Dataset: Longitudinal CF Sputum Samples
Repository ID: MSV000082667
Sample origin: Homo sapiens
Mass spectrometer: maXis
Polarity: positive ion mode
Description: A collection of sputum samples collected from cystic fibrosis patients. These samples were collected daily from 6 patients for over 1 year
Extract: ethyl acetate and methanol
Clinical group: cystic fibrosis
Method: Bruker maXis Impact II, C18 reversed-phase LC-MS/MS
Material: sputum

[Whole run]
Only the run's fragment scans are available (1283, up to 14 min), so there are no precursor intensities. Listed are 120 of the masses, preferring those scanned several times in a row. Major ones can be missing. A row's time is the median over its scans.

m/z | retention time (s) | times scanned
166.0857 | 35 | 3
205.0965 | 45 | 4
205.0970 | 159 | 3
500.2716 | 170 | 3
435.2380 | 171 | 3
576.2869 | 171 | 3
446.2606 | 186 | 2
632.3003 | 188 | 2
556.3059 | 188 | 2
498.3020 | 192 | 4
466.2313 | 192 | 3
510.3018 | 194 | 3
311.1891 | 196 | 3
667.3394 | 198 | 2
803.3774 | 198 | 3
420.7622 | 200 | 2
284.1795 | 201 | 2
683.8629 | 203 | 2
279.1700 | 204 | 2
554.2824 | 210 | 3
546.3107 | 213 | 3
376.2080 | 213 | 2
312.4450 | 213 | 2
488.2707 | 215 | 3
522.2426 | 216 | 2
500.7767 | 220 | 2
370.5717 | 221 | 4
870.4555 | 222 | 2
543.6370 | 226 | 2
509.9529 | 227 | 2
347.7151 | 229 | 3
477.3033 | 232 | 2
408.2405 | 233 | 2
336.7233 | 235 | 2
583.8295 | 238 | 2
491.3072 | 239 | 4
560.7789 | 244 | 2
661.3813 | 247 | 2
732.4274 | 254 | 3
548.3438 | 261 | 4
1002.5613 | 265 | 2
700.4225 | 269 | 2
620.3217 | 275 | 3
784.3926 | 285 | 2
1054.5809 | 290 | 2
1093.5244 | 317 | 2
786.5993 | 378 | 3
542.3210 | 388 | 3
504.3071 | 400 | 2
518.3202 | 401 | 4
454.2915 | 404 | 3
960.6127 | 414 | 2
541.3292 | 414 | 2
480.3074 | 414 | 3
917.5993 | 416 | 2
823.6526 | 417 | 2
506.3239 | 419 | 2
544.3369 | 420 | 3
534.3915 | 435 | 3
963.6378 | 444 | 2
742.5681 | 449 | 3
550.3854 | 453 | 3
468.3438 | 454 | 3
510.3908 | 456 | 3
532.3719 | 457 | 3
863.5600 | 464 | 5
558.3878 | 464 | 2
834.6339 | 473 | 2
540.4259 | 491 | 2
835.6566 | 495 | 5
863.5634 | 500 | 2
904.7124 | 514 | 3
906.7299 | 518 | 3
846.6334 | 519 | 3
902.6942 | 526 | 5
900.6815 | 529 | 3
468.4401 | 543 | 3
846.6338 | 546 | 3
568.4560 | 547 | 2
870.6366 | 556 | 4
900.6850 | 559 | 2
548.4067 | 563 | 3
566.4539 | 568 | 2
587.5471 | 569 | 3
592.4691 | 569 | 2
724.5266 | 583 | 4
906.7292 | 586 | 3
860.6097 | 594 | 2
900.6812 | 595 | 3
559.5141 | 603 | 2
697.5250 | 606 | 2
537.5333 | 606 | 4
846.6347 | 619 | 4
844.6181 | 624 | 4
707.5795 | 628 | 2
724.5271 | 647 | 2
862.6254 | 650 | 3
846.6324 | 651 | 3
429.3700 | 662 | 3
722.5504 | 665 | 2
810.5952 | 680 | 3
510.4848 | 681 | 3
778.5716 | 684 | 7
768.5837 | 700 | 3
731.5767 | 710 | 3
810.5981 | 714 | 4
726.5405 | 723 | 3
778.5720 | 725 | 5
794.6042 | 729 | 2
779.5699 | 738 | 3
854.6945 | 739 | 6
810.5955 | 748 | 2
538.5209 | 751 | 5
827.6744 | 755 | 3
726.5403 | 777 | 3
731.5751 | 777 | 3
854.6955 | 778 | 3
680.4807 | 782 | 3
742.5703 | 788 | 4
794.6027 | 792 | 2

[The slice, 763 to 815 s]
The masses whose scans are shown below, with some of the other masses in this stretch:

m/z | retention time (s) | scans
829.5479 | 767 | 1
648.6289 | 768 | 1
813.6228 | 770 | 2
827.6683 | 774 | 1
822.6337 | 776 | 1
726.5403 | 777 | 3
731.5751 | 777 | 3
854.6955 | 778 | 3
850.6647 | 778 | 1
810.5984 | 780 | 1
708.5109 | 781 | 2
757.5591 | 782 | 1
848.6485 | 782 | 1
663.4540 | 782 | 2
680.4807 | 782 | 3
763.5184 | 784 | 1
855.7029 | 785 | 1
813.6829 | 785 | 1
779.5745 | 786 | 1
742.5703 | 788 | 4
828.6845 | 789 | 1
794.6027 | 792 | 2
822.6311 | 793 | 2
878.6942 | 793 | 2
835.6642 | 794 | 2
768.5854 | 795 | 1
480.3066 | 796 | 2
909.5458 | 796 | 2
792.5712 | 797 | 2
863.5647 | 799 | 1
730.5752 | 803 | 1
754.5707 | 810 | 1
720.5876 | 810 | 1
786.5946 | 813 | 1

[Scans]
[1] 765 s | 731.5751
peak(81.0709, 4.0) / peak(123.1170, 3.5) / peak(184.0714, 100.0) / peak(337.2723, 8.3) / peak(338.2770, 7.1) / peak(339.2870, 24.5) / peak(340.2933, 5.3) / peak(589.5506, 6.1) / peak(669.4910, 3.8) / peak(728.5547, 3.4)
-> A weak lead: PE O-36:2, C41H80NO7P, [M+H]+. What was isolated is the M+1 isotope of that ion.

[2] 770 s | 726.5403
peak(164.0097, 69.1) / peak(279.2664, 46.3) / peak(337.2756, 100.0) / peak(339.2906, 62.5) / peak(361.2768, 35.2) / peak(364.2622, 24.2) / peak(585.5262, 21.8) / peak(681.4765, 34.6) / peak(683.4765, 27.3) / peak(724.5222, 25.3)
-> Ion formula probably C41H77NO7P+.
Fragment ions: m/z 364.2622 C25H34NO+ | m/z 339.2906 C24H37N+• | m/z 337.2756 C24H35N+• | m/z 279.2664 C19H35O+ | m/z 164.0097 C4H7NO4P+

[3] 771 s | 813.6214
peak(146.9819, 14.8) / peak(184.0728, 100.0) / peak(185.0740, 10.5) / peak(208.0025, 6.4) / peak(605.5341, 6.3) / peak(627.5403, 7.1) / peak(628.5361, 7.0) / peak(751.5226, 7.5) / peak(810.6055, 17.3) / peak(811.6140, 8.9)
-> A weak lead: PC 38:3, C46H86NO8P, [M+H]+. What was isolated is the M+1 isotope of that ion.

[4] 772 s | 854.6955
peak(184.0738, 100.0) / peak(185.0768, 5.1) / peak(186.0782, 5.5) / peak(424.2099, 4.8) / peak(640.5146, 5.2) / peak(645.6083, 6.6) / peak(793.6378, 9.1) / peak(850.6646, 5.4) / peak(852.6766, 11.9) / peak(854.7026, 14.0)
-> A weak lead: PC O-42:3, C50H96NO7P, [M+H]+.

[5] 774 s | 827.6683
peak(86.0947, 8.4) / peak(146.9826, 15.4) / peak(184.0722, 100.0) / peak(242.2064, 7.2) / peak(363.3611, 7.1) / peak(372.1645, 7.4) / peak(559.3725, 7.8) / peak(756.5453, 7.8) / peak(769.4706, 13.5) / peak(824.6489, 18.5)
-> A weak lead: PC O-40:3, C48H92NO7P, [M+H]+. What was isolated is the M+1 isotope of that ion.

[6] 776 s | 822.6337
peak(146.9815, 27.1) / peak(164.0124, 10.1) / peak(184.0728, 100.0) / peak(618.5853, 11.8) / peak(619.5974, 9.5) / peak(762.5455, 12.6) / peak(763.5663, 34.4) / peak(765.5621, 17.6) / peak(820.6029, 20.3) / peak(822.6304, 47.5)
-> Ion formula probably C48H89NO7P+.
Fragment ions: m/z 822.6304 precursor | m/z 765.5621 C44H80NO7P+• | m/z 619.5974 C41H79O3+

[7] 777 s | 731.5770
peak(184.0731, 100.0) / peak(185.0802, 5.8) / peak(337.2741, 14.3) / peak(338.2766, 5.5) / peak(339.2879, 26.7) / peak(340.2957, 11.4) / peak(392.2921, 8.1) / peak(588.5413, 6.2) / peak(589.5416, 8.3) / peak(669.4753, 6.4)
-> The ion is C41H81NO7P+. Class: Glycerophospholipids. What was isolated is the M+1 isotope of that ion.

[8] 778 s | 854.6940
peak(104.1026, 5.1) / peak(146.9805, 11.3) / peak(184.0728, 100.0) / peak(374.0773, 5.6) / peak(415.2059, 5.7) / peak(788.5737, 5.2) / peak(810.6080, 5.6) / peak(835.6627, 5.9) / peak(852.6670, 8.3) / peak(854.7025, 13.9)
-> Ion C50H97NO7P+, likely [M+H]+ of C50H96NO7P; structure open. A better scan would help confirm this.

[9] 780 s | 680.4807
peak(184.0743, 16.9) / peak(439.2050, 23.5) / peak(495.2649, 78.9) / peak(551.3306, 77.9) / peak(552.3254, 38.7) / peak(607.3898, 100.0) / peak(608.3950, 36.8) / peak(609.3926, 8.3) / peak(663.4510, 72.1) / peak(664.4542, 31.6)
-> Likely Tris(2,4-di-tert-butylphenyl)phosphate, CC(C)(C)c1ccc(OP(=O)(Oc2ccc(C(C)(C)C)cc2C(C)(C)C)Oc2ccc(C(C)(C)C)cc2C(C)(C)C)c(C(C)(C)C)c1 or a close isomer (C42H63O4P, [M+NH4]+). Class: Organic phosphoric acids and derivatives.
Structure candidates for C42H63O4P [M+NH4]+, most likely first: Tris(2,4-di-tert-butylphenyl)phosphate, CC(C)(C)c1ccc(OP(=O)(Oc2ccc(C(C)(C)C)cc2C(C)(C)C)Oc2ccc(C(C)(C)C)cc2C(C)(C)C)c(C(C)(C)C)c1 0.44 | not listed 0.56
Fragment ions: m/z 663.4510 C42H64O4P+ (loss of NH3) | m/z 607.3898 C38H56O4P+ (loss of C4H11N) | m/z 495.2649 C30H40O4P+

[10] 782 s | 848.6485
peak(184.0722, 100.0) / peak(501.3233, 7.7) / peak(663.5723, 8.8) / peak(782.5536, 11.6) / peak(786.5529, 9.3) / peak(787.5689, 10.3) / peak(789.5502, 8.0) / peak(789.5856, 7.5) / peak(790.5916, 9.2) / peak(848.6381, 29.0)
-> ether phosphatidylcholine; PC O-42:6; C50H90NO7P; [M+H]+.

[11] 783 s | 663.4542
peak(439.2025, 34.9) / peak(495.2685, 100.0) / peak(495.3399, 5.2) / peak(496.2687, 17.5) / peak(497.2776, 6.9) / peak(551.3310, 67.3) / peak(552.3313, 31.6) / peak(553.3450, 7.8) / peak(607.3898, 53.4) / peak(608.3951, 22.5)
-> Elutes with scan 9, and the two masses fit one molecule, C42H63O4P, as [M+NH4]+ there and [M+H]+ here. The ion is then C42H64O4P+.

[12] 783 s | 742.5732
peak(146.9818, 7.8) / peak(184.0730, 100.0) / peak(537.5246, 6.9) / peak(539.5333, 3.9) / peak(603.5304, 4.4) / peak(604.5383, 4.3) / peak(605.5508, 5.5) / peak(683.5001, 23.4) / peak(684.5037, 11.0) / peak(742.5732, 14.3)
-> Likely the lipid PC O-34:3 (C42H80NO7P, [M+H]+).
Fragment ions: m/z 742.5732 precursor | m/z 683.5001 C39H72O7P+ (loss of C3H9N) | m/z 604.5383 C35H75NO4P+ | m/z 603.5304 C39H71O4+

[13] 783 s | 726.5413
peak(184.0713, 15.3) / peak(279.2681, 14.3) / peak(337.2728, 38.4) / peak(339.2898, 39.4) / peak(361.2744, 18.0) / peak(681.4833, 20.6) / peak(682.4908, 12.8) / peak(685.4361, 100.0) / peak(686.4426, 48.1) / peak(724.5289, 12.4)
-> Ion formula probably C41H77NO7P+.

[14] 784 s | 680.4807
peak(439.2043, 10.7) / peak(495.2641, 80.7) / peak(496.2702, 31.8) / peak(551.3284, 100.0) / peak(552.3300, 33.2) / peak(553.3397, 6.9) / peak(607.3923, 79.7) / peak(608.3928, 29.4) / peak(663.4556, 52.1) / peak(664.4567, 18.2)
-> Ion formula probably C42H67NO4P+.

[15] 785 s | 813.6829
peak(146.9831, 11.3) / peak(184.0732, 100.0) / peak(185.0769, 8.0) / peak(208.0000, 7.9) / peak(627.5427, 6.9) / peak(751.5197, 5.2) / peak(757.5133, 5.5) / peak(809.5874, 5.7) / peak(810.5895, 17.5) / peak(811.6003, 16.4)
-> Ion C47H94N2O6P+, likely [M+H]+ of C47H93N2O6P; structure open. Class: Sphingolipids.
Fragment ions: m/z 627.5427 C38H76O4P+ | m/z 208.0000 C5H7NO6P+ | m/z 146.9831 C4H4O4P+

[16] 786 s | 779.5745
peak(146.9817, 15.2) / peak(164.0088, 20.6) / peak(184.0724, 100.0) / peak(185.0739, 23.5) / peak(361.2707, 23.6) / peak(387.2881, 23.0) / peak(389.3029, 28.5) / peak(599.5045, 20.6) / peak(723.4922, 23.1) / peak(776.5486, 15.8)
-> Ion formula probably C45H81NO7P+.

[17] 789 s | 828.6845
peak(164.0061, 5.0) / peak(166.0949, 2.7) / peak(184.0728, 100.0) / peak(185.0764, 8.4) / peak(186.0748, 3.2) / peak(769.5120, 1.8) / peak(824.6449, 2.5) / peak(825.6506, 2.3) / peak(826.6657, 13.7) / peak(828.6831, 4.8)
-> Lipid: PC O-40:2 (C48H94NO7P, [M+H]+).

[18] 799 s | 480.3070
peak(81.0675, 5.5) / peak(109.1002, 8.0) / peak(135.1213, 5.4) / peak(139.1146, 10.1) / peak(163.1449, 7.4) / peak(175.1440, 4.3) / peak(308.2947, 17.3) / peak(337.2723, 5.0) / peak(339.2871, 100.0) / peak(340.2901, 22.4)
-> Lipid: LPE 18:1 (C23H46NO7P, [M+H]+).
Fragment ions: m/z 339.2871 C21H39O3+ | m/z 337.2723 C21H37O3+ | m/z 109.1002 C8H13+

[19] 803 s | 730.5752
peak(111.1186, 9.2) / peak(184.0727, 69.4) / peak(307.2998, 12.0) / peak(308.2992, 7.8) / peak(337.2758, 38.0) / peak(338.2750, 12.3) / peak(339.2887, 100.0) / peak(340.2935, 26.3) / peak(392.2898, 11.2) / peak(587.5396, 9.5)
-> The ion is C41H81NO7P+. Class: Glycerophospholipids.
Fragment ions: m/z 392.2898 C20H43NO4P+ | m/z 339.2887 C21H39O3+ | m/z 337.2758 C24H35N+•

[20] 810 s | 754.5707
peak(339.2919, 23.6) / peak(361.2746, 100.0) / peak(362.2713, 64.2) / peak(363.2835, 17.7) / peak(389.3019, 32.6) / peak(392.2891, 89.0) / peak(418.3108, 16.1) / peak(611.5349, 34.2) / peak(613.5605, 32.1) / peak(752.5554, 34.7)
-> Ion formula probably C43H81NO7P+.
Fragment ions: m/z 611.5349 C41H71O3+ | m/z 392.2891 C20H43NO4P+ | m/z 389.3019 C25H41O3+ | m/z 361.2746 C26H35N+• | m/z 339.2919 C24H37N+•

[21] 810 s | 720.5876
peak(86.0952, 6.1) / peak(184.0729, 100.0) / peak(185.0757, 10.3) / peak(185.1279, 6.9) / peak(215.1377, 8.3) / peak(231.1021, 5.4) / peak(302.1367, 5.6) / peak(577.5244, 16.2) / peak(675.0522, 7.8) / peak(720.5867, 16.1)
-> Level 3: PC O-32:0 | C40H82NO7P | [M+H]+.
Fragment ions: m/z 720.5867 precursor | m/z 86.0952 C5H12N+

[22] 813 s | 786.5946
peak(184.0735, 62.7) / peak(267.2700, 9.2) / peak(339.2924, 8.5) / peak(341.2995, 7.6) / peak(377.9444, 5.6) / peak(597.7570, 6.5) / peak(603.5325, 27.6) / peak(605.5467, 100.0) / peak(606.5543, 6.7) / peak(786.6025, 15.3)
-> The ion is C44H85NO8P+. Class: Glycerophospholipids. A better scan would help confirm this.
Fragment ions: m/z 786.6025 precursor | m/z 606.5543 C35H77NO4P+ | m/z 605.5467 C39H73O4+ | m/z 603.5325 C39H71O4+

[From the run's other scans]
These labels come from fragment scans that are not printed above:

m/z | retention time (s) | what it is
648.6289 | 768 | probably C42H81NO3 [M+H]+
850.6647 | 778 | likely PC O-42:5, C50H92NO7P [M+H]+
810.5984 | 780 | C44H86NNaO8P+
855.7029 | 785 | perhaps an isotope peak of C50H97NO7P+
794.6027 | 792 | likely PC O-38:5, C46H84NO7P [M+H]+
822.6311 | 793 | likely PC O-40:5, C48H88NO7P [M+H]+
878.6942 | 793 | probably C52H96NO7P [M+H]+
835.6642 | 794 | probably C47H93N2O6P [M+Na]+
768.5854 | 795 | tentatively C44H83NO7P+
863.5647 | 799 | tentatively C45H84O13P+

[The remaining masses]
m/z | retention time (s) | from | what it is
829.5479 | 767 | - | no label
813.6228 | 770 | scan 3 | perhaps an isotope peak of C46H87NO8P+
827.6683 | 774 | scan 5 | perhaps an isotope peak of C48H93NO7P+
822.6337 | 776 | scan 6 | tentatively C48H89NO7P+
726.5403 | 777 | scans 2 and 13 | tentatively C41H77NO7P+
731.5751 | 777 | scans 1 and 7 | perhaps an isotope peak of C41H81NO7P+
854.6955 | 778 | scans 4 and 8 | tentatively PC O-42:3, C50H96NO7P [M+H]+
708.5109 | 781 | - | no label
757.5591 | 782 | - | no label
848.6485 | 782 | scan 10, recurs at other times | PC O-42:6, C50H90NO7P [M+H]+ (perhaps background, or a peak's tail)
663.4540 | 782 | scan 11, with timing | probably [M+H]+ of the molecule that gives 680.4807 (likely Tris(2,4-di-tert-butylphenyl)phosphate or an isomer), usually a lab contaminant
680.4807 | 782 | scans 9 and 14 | likely Tris(2,4-di-tert-butylphenyl)phosphate or an isomer, C42H63O4P [M+NH4]+, usually a lab contaminant
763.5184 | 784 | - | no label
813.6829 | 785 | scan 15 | probably C47H93N2O6P [M+H]+
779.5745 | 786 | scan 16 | perhaps an isotope peak of C45H81NO7P+
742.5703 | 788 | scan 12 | likely PC O-34:3, C42H80NO7P [M+H]+
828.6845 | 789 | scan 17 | PC O-40:2, C48H94NO7P [M+H]+
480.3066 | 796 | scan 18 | LPE 18:1, C23H46NO7P [M+H]+
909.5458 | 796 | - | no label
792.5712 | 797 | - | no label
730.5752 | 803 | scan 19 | C41H81NO7P+
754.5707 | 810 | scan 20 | tentatively C43H81NO7P+
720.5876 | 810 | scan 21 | PC O-32:0, C40H82NO7P [M+H]+
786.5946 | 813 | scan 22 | probably C44H85NO8P+

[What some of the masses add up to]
- At 782 s, 2 masses probably come from one molecule, likely Tris(2,4-di-tert-butylphenyl)phosphate or an isomer (C42H63O4P), usually a lab contaminant: 680.4807 [M+NH4]+ and 663.4540 [M+H]+.